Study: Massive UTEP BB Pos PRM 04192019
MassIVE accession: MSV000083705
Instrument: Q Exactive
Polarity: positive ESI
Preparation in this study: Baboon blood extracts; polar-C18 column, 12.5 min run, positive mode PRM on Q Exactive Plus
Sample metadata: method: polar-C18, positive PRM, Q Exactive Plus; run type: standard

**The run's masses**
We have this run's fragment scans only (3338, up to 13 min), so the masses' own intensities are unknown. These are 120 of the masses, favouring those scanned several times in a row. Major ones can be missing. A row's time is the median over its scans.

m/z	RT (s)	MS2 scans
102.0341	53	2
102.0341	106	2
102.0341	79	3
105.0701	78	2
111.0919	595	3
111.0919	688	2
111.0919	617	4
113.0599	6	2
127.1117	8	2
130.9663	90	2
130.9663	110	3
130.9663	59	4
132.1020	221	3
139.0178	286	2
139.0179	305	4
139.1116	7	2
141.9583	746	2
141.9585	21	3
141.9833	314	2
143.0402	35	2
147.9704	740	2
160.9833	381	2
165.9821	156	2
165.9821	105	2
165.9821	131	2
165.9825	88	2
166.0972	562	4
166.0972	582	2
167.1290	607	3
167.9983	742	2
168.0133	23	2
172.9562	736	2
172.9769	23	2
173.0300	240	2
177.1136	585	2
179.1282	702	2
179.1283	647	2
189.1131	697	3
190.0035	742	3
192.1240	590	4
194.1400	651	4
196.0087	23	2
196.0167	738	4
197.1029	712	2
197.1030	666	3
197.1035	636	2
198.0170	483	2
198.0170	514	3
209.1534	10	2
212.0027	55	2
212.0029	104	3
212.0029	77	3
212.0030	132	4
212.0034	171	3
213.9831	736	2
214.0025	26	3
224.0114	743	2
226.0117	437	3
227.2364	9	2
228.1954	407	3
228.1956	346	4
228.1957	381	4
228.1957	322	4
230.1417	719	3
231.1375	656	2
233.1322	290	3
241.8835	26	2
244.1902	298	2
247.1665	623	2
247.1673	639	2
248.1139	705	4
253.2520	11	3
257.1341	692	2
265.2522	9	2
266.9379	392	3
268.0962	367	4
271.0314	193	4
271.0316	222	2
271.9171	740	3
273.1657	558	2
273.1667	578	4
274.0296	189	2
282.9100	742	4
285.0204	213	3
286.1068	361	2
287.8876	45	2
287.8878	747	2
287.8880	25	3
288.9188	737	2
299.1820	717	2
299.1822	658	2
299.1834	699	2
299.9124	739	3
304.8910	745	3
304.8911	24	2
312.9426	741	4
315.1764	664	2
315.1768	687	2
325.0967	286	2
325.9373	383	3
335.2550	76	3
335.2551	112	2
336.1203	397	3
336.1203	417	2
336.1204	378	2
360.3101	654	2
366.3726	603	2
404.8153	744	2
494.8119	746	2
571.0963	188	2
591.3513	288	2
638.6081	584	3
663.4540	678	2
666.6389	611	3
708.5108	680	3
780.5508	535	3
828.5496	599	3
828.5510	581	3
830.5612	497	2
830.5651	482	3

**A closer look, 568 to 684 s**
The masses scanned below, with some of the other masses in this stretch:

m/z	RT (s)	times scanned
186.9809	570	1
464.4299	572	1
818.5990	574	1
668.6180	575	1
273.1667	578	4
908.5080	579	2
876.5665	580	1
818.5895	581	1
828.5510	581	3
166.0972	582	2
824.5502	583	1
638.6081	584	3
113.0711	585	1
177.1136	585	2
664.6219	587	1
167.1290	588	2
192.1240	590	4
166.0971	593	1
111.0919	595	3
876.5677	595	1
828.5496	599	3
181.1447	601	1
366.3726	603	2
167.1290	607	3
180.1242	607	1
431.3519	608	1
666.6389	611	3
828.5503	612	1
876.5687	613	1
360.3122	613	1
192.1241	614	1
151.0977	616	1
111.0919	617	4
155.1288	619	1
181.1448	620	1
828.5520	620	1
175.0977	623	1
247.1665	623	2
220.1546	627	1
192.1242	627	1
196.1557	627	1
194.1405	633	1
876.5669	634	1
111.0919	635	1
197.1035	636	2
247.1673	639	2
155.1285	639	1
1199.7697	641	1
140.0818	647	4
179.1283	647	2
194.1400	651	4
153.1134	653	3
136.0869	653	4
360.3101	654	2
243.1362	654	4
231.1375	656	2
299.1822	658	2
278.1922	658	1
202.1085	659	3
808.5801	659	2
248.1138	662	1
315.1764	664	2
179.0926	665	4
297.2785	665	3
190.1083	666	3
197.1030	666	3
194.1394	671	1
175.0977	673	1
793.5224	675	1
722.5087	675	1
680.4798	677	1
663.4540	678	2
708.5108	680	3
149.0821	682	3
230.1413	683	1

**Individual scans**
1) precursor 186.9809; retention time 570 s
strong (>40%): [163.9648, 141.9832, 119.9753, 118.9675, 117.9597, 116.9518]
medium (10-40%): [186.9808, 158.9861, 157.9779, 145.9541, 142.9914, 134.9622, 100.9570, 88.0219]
Likely inorganic or metal-containing ion.

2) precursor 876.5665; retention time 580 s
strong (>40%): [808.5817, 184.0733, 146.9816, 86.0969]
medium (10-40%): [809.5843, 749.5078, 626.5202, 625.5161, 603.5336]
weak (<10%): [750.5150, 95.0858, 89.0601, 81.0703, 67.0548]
Fragments with one fitting formula: 95.0858 C7H11+, 89.0601 C4H9O2+, 86.0969 C5H12N+, 81.0703 C6H9+, 67.0548 C5H7+. No confident formula. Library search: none.

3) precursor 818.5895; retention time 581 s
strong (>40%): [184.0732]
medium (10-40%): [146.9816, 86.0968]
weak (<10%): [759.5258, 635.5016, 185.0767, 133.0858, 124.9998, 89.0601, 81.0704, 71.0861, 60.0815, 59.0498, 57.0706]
A weak lead: PC 36:2;O2, C44H84NO10P, [M+H]+.
Peak assignments: 86.0968 C5H12N+; 124.9998 C2H6O4P+; 184.0732 C5H15NO4P+

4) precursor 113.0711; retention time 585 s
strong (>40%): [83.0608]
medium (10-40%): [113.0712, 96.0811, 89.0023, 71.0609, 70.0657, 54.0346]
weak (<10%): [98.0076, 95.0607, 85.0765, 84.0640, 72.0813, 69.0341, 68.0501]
C5H9N2O+; most likely C5H8N2O as [M+H]+. No structure assigned.
Peak assignments: 54.0346 C3H4N+ loss of C2H5NO; 68.0501 C4H6N+ loss of CH3NO; 69.0341 C4H5O+ loss of CH4N2; 70.0657 C4H8N+ loss of HNCO; 71.0609 C3H7N2+ loss of C2H2O; 83.0608 C4H7N2+ loss of CH2O; 85.0765 C4H9N2+ loss of CO; 95.0607 C5H7N2+ loss of H2O; 113.0712 precursor

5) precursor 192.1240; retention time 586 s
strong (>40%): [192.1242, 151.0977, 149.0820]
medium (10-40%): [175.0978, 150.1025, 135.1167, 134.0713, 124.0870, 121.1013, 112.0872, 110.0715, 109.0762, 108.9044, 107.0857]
Best ion formula, uncertain: C9H14N5+.
Peak assignments: 109.0762 C6H9N2+ loss of C3H5N3; 110.0715 C5H8N3+ loss of C4H6N2; 112.0872 C5H10N3+ loss of C4H4N2; 124.0870 C6H10N3+ loss of C3H4N2; 134.0713 C7H8N3+ loss of C2H6N2; 149.0820 C7H9N4+ loss of C2H5N; 150.1025 C8H12N3+ loss of CH2N2; 151.0977 C7H11N4+ loss of C2H3N; 175.0978 C9H11N4+ loss of NH3; 192.1242 precursor

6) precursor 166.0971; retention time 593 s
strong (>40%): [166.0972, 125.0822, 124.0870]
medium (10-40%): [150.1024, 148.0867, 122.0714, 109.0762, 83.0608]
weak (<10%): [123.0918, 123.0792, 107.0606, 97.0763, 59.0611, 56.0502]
C8H12N3O+; most likely C8H11N3O as [M+H]+. No structure assigned.
Structure candidates for C8H11N3O [M+H]+, most likely first: N-(2,5-dimethylpyrimidin-4-yl)acetamide, CC(=O)Nc1nc(C)ncc1C (in silico): 0.09; CC(=O)Nc1cnc(C)nc1C (in silico): 0.04; CC(=O)Nc1nc(C)cnc1C (in silico): 0.04; other: 0.83
Peak assignments: 56.0502 C3H6N+; 59.0611 C2H7N2+; 83.0608 C4H7N2+ loss of C4H5NO; 97.0763 C5H9N2+ loss of C3H3NO; 107.0606 C6H7N2+ loss of C2H5NO; 109.0762 C6H9N2+ loss of C2H3NO; 122.0714 C6H8N3+ loss of C2H4O; 123.0918 C7H11N2+ loss of HNCO; 124.0870 C6H10N3+ loss of C2H2O; 148.0867 C8H10N3+ loss of H2O; 166.0972 precursor

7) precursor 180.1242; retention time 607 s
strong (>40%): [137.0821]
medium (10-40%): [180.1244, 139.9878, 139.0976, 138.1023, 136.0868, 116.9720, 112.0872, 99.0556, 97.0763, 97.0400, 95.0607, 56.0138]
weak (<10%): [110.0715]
Best ion formula, uncertain: C8H14N5+.
Peak assignments: 95.0607 C5H7N2+ loss of C3H7N3; 97.0763 C5H9N2+ loss of C3H5N3; 110.0715 C5H8N3+ loss of C3H6N2; 112.0872 C5H10N3+ loss of C3H4N2; 136.0868 C7H10N3+ loss of CH4N2; 137.0821 C6H9N4+ loss of C2H5N; 138.1023 C7H12N3+ loss of CH2N2; 139.0976 C6H11N4+ loss of C2H3N; 180.1244 precursor

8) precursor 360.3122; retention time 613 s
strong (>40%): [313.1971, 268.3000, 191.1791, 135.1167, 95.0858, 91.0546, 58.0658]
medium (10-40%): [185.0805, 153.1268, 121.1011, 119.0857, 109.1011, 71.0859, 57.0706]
Best ion formula, uncertain: C20H42NO4+.
Peak assignments: 57.0706 C4H9+; 71.0859 C5H11+; 91.0546 C7H7+; 95.0858 C7H11+; 109.1011 C8H13+; 119.0857 C9H11+; 121.1011 C9H13+; 135.1167 C10H15+; 153.1268 C10H17O+; 191.1791 C14H23+; 268.3000 C18H38N+ loss of C2H4O4

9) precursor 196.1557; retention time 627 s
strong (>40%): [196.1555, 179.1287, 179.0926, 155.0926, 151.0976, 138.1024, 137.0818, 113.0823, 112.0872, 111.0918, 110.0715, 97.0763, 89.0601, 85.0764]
Best ion formula, uncertain: C9H18N5+.
Peak assignments: 85.0764 C4H9N2+; 97.0763 C5H9N2+ loss of C4H9N3; 110.0715 C5H8N3+ loss of C4H10N2; 111.0918 C6H11N2+ loss of C3H7N3; 112.0872 C5H10N3+ loss of C4H8N2; 113.0823 C4H9N4+ loss of C5H9N; 137.0818 C6H9N4+ loss of C3H9N; 138.1024 C7H12N3+ loss of C2H6N2; 151.0976 C7H11N4+ loss of C2H7N; 179.1287 C9H15N4+ loss of NH3; 196.1555 precursor

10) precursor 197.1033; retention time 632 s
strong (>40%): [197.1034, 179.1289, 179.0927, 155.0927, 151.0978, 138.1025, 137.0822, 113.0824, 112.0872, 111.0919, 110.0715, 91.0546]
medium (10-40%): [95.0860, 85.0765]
C8H13N4O2+; most likely C8H12N4O2 as [M+H]+. No structure assigned.
Peak assignments: 85.0765 C4H9N2+; 110.0715 C5H8N3+ loss of C3H5NO2; 111.0919 C6H11N2+ loss of C2H2N2O2; 112.0872 C5H10N3+ loss of C3H3NO2; 113.0824 C4H9N4+ loss of C4H4O2; 137.0822 C6H9N4+ loss of C2H4O2; 138.1025 C7H12N3+ loss of CHNO2; 151.0978 C7H11N4+ loss of CH2O2; 155.0927 C6H11N4O+ loss of C2H2O; 179.0927 C8H11N4O+ loss of H2O; 197.1034 precursor

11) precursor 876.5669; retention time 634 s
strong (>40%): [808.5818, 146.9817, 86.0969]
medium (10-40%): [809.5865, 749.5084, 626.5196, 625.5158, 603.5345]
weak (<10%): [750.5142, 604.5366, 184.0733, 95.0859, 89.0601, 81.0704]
Fragments with one fitting formula: 95.0859 C7H11+, 89.0601 C4H9O2+, 86.0969 C5H12N+, 81.0704 C6H9+. No confident formula. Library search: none.

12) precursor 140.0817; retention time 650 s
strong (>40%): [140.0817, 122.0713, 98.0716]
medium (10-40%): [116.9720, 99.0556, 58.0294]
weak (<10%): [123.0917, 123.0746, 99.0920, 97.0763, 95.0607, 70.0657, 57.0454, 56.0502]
C6H10N3O+; most likely C6H9N3O as [M+H]+. No structure assigned.
Peak assignments: 56.0502 C3H6N+ loss of C3H4N2O; 57.0454 C2H5N2+ loss of C4H5NO; 58.0294 C2H4NO+ loss of C4H6N2; 70.0657 C4H8N+ loss of C2H2N2O; 95.0607 C5H7N2+ loss of CH3NO; 97.0763 C5H9N2+ loss of HNCO; 98.0716 C4H8N3+ loss of C2H2O; 99.0556 C4H7N2O+ loss of C2H3N; 122.0713 C6H8N3+ loss of H2O; 140.0817 precursor

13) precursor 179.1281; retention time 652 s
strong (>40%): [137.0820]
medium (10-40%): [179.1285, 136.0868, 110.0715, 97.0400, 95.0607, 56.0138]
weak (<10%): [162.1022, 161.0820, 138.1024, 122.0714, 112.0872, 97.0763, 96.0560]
Composition C9H15N4+; not identified further.
Peak assignments: 95.0607 C5H7N2+ loss of C4H8N2; 96.0560 C4H6N3+ loss of C5H9N; 97.0763 C5H9N2+ loss of C4H6N2; 110.0715 C5H8N3+ loss of C4H7N; 112.0872 C5H10N3+ loss of C4H5N; 122.0714 C6H8N3+ loss of C3H7N; 136.0868 C7H10N3+ loss of C2H5N; 137.0820 C6H9N4+ loss of C3H6; 138.1024 C7H12N3+ loss of C2H3N; 162.1022 C9H12N3+ loss of NH3; 179.1285 precursor

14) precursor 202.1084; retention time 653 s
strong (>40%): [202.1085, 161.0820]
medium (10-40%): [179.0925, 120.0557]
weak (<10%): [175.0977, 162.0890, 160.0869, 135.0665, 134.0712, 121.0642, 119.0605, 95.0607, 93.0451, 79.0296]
Composition C10H12N5+; not identified further.
Peak assignments: 79.0296 C4H3N2+; 93.0451 C5H5N2+; 120.0557 C6H6N3+ loss of C4H6N2; 134.0712 C7H8N3+ loss of C3H4N2; 160.0869 C9H10N3+ loss of CH2N2; 161.0820 C8H9N4+ loss of C2H3N; 175.0977 C9H11N4+ loss of HCN; 202.1085 precursor

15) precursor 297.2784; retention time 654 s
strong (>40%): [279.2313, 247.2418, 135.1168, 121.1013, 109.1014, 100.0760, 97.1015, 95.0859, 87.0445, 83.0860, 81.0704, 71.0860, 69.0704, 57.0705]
Composition C19H37O2+; not identified further. Class: Fatty Acyls.
Peak assignments: 57.0705 C4H9+; 69.0704 C5H9+; 71.0860 C5H11+; 81.0704 C6H9+; 83.0860 C6H11+; 87.0445 C4H7O2+; 95.0859 C7H11+; 97.1015 C7H13+; 109.1014 C8H13+; 121.1013 C9H13+; 135.1168 C10H15+; 247.2418 C18H31+

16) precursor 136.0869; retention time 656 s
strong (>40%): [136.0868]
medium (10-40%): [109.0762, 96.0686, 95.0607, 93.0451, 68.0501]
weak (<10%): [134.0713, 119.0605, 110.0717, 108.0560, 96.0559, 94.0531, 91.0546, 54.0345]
Composition C7H10N3+; not identified further.
Peak assignments: 54.0345 C3H4N+ loss of C4H6N2; 68.0501 C4H6N+ loss of C3H4N2; 93.0451 C5H5N2+ loss of C2H5N; 94.0531 C5H6N2+•; 95.0607 C5H7N2+ loss of C2H3N; 96.0559 C4H6N3+ loss of C3H4; 108.0560 C5H6N3+ loss of C2H4; 109.0762 C6H9N2+ loss of HCN; 110.0717 C5H8N3+ loss of C2H2; 119.0605 C7H7N2+ loss of NH3; 136.0868 precursor

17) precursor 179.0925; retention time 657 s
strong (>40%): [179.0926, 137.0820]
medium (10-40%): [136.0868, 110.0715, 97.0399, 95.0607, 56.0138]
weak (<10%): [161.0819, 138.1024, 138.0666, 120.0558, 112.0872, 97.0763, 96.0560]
Composition C8H11N4O+; not identified further.
Peak assignments: 56.0138 C2H2NO+; 95.0607 C5H7N2+ loss of C3H4N2O; 96.0560 C4H6N3+ loss of C4H5NO; 97.0399 C4H5N2O+ loss of C4H6N2; 97.0763 C5H9N2+ loss of C3H2N2O; 110.0715 C5H8N3+ loss of C3H3NO; 112.0872 C5H10N3+ loss of C3HNO; 120.0558 C6H6N3+ loss of C2H5NO; 136.0868 C7H10N3+ loss of HNCO; 137.0820 C6H9N4+ loss of C2H2O; 138.0666 C6H8N3O+ loss of C2H3N; 161.0819 C8H9N4+ loss of H2O; 179.0926 precursor

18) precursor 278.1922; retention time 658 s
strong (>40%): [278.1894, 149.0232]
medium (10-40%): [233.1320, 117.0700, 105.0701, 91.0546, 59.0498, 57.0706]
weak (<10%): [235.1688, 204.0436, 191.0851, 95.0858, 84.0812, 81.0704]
Fragments with one fitting formula: 117.0700 C9H9+, 105.0701 C8H9+, 95.0858 C7H11+, 91.0546 C7H7+, 84.0812 C5H10N+, 81.0704 C6H9+, 59.0498 C3H7O+, 57.0706 C4H9+. Often a marker: 91.0546 (benzyl or tropylium); isomers are possible. No confident formula. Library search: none.

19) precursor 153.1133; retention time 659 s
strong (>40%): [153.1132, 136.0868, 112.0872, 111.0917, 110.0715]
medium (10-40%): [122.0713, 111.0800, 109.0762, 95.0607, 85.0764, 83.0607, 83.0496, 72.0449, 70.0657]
Composition C7H13N4+; not identified further.
Peak assignments: 70.0657 C4H8N+ loss of C3H5N3; 83.0607 C4H7N2+ loss of C3H6N2; 85.0764 C4H9N2+ loss of C3H4N2; 95.0607 C5H7N2+ loss of C2H6N2; 109.0762 C6H9N2+ loss of CH4N2; 110.0715 C5H8N3+ loss of C2H5N; 111.0917 C6H11N2+ loss of CH2N2; 112.0872 C5H10N3+ loss of C2H3N; 122.0713 C6H8N3+ loss of CH5N; 136.0868 C7H10N3+ loss of NH3; 153.1132 precursor

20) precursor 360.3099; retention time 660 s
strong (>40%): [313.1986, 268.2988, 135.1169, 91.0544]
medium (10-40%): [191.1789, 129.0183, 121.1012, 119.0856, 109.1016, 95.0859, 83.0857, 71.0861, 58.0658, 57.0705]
Best ion formula, uncertain: C20H42NO4+.
Peak assignments: 57.0705 C4H9+; 71.0861 C5H11+; 83.0857 C6H11+; 91.0544 C7H7+; 95.0859 C7H11+; 109.1016 C8H13+; 119.0856 C9H11+; 121.1012 C9H13+; 135.1169 C10H15+; 191.1789 C14H23+

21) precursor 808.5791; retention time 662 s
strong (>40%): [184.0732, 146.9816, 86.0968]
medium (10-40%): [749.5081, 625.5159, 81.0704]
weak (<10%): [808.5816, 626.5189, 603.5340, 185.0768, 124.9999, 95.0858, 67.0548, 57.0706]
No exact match. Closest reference: PC 34:1 ([M+Na]+ 782.5670), shifted by +26.0157 (+C2H2). Likely C44H84NO8P, observed as [M+Na]+. The formula is firmer than the structure.
Peak assignments: 81.0704 C6H9+; 86.0968 C5H12N+; 95.0858 C7H11+; 146.9816 C2H5NaO4P+; 749.5081 C41H75NaO8P+ loss of C3H9N; 808.5816 precursor

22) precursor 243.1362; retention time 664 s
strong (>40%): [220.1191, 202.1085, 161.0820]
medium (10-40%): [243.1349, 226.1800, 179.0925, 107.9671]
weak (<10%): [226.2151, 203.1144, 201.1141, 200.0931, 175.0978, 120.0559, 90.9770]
Composition C12H15N6+; not identified further. This ion alone may not settle the call.
Peak assignments: 120.0559 C6H6N3+; 161.0820 C8H9N4+ loss of C4H6N2; 175.0978 C9H11N4+ loss of C3H4N2; 200.0931 C10H10N5+ loss of C2H5N; 201.1141 C11H13N4+ loss of CH2N2; 202.1085 C10H12N5+ loss of C2H3N; 243.1349 precursor

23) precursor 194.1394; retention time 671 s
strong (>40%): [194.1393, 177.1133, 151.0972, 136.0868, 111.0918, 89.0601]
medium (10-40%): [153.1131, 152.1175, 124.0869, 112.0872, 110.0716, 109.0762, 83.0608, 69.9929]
Best ion formula, uncertain: C9H16N5+.
Peak assignments: 83.0608 C4H7N2+; 109.0762 C6H9N2+ loss of C3H7N3; 110.0716 C5H8N3+ loss of C4H8N2; 111.0918 C6H11N2+ loss of C3H5N3; 112.0872 C5H10N3+ loss of C4H6N2; 124.0869 C6H10N3+ loss of C3H6N2; 136.0868 C7H10N3+ loss of C2H6N2; 151.0972 C7H11N4+ loss of C2H5N; 152.1175 C8H14N3+ loss of CH2N2; 153.1131 C7H13N4+ loss of C2H3N; 194.1393 precursor

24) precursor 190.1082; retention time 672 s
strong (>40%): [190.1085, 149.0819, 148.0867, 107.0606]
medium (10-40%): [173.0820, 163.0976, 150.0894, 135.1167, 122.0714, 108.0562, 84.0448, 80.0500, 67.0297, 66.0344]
Composition C9H12N5+; not identified further.
Peak assignments: 66.0344 C4H4N+; 67.0297 C3H3N2+; 80.0500 C5H6N+; 107.0606 C6H7N2+ loss of C3H5N3; 108.0562 C5H6N3+ loss of C4H6N2; 122.0714 C6H8N3+ loss of C3H4N2; 148.0867 C8H10N3+ loss of CH2N2; 149.0819 C7H9N4+ loss of C2H3N; 150.0894 C7H10N4+•; 163.0976 C8H11N4+ loss of HCN; 173.0820 C9H9N4+ loss of NH3; 190.1085 precursor

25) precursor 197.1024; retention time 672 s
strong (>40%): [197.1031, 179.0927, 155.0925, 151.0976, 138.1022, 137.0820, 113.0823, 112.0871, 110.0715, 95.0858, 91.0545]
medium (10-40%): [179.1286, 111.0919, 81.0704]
Composition C8H13N4O2+; not identified further.
Peak assignments: 81.0704 C6H9+; 110.0715 C5H8N3+ loss of C3H5NO2; 111.0919 C6H11N2+ loss of C2H2N2O2; 112.0871 C5H10N3+ loss of C3H3NO2; 113.0823 C4H9N4+ loss of C4H4O2; 137.0820 C6H9N4+ loss of C2H4O2; 138.1022 C7H12N3+ loss of CHNO2; 151.0976 C7H11N4+ loss of CH2O2; 155.0925 C6H11N4O+ loss of C2H2O; 179.0927 C8H11N4O+ loss of H2O; 197.1031 precursor

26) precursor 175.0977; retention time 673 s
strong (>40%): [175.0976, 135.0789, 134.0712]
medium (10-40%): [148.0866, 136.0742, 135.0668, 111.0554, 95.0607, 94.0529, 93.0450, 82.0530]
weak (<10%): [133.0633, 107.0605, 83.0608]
Composition C9H11N4+; not identified further.
Peak assignments: 83.0608 C4H7N2+ loss of C5H4N2; 93.0450 C5H5N2+ loss of C4H6N2; 94.0529 C5H6N2+•; 95.0607 C5H7N2+ loss of C4H4N2; 107.0605 C6H7N2+ loss of C3H4N2; 134.0712 C7H8N3+ loss of C2H3N; 135.0668 C6H7N4+ loss of C3H4; 135.0789 C7H9N3+•; 136.0742 C6H8N4+•; 148.0866 C8H10N3+ loss of HCN; 175.0976 precursor

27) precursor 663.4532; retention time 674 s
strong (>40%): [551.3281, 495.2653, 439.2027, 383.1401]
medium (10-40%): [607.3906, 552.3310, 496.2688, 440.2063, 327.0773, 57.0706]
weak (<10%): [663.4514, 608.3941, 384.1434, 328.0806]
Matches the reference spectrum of Tris(2,4-di-tert-butylphenyl)phosphate. Formula C42H63O4P, ion [M+H]+, structure C(C)(C)(C)c1ccc(OP(=O)(Oc2ccc(C(C)(C)C)cc2C(C)(C)C)Oc2ccc(C(C)(C)C)cc2C(C)(C)C)c(C(C)(C)C)c1. (Organic acids and derivatives / Organic phosphoric acids and derivatives).
Peak assignments: 327.0773 C18H16O4P+; 383.1401 C22H24O4P+; 439.2027 C26H32O4P+; 495.2653 C30H40O4P+; 551.3281 C34H48O4P+; 607.3906 C38H56O4P+ loss of C4H8; 663.4514 precursor

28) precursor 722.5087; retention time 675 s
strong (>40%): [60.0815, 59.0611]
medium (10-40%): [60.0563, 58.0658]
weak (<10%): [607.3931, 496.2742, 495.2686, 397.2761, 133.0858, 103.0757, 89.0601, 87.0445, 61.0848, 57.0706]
Fragments with one fitting formula: 60.0815 C3H10N+, 59.0611 C2H7N2+, 58.0658 C3H8N+. Formula candidates: C43H68N3O6+ 0.13. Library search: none.

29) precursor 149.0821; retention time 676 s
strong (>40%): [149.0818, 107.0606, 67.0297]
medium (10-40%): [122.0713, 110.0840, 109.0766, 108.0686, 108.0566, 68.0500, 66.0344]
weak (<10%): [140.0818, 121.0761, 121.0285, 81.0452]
Composition C7H9N4+; not identified further.
Peak assignments: 66.0344 C4H4N+ loss of C3H5N3; 67.0297 C3H3N2+ loss of C4H6N2; 68.0500 C4H6N+ loss of C3H3N3; 81.0452 C4H5N2+ loss of C3H4N2; 107.0606 C6H7N2+ loss of CH2N2; 108.0566 C5H6N3+ loss of C2H3N; 108.0686 C6H8N2+•; 109.0766 C6H9N2+ loss of CN2; 122.0713 C6H8N3+ loss of HCN; 149.0818 precursor

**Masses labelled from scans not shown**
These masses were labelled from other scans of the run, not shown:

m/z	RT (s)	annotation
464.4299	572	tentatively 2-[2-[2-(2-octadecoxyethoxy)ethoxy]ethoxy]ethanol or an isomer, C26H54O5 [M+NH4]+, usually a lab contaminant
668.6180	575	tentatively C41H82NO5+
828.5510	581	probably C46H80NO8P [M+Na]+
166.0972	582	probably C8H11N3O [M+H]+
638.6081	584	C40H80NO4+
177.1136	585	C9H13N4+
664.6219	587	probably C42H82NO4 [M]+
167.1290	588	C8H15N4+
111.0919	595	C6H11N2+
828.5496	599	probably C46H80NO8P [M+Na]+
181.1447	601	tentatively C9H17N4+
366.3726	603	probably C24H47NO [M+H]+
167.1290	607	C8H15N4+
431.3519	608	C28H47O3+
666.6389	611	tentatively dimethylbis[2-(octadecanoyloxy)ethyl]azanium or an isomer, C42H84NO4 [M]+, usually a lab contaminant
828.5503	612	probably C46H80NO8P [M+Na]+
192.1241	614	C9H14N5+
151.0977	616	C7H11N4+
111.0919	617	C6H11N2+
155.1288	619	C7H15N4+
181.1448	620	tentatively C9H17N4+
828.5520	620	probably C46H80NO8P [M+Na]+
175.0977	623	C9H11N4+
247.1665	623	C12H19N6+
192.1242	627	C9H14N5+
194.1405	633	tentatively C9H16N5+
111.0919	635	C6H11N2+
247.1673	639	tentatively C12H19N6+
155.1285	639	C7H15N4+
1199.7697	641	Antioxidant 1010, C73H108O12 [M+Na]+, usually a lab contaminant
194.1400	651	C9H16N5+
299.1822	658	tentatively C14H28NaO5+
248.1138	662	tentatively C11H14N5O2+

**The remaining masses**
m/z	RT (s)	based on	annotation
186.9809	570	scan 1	probably an inorganic or metal-containing ion
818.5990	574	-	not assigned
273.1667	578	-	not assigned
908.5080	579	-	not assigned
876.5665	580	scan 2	not assigned
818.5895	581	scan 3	tentatively PC 36:2;O2, C44H84NO10P [M+H]+
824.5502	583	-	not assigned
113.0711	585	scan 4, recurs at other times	probably C5H8N2O [M+H]+ (perhaps background, or a peak's tail)
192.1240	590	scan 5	tentatively C9H14N5+
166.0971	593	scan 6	probably C8H11N3O [M+H]+
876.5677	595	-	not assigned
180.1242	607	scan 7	tentatively C8H14N5+
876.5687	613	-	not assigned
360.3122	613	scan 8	tentatively C20H42NO4+
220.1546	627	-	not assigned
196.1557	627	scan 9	tentatively C9H18N5+
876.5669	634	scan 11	not assigned
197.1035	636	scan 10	probably C8H12N4O2 [M+H]+
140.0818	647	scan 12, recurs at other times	probably C6H9N3O [M+H]+ (perhaps background, or a peak's tail)
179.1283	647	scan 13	C9H15N4+
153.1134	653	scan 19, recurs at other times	C7H13N4+ (perhaps background, or a peak's tail)
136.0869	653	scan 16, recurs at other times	C7H10N3+ (perhaps background, or a peak's tail)
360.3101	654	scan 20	tentatively C20H42NO4+
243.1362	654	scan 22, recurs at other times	probably C12H15N6+ (perhaps background, or a peak's tail)
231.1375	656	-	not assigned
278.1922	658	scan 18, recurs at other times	not assigned (perhaps background, or a peak's tail)
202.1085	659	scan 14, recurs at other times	C10H12N5+ (perhaps background, or a peak's tail)
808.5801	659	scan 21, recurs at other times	probably C44H84NO8P [M+Na]+ (perhaps background, or a peak's tail)
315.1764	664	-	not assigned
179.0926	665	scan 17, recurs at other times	C8H11N4O+ (perhaps background, or a peak's tail)
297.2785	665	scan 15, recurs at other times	C19H37O2+ (perhaps background, or a peak's tail)
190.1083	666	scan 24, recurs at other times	C9H12N5+ (perhaps background, or a peak's tail)
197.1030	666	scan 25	C8H13N4O2+
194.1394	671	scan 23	tentatively C9H16N5+
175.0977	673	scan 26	C9H11N4+
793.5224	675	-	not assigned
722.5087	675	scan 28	not assigned
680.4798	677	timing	probably [M+NH4]+ of the molecule that gives 663.4540 (putatively Tris(2,4-di-tert-butylphenyl)phosphate), usually a lab contaminant
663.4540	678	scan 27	putatively Tris(2,4-di-tert-butylphenyl)phosphate, C42H63O4P [M+H]+, usually a lab contaminant
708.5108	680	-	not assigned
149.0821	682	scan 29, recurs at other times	C7H9N4+ (perhaps background, or a peak's tail)
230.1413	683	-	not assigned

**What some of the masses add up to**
- At 678 s, 2 masses probably come from one molecule, putatively Tris(2,4-di-tert-butylphenyl)phosphate (C42H63O4P), usually a lab contaminant: 663.4540 [M+H]+ and 680.4798 [M+NH4]+.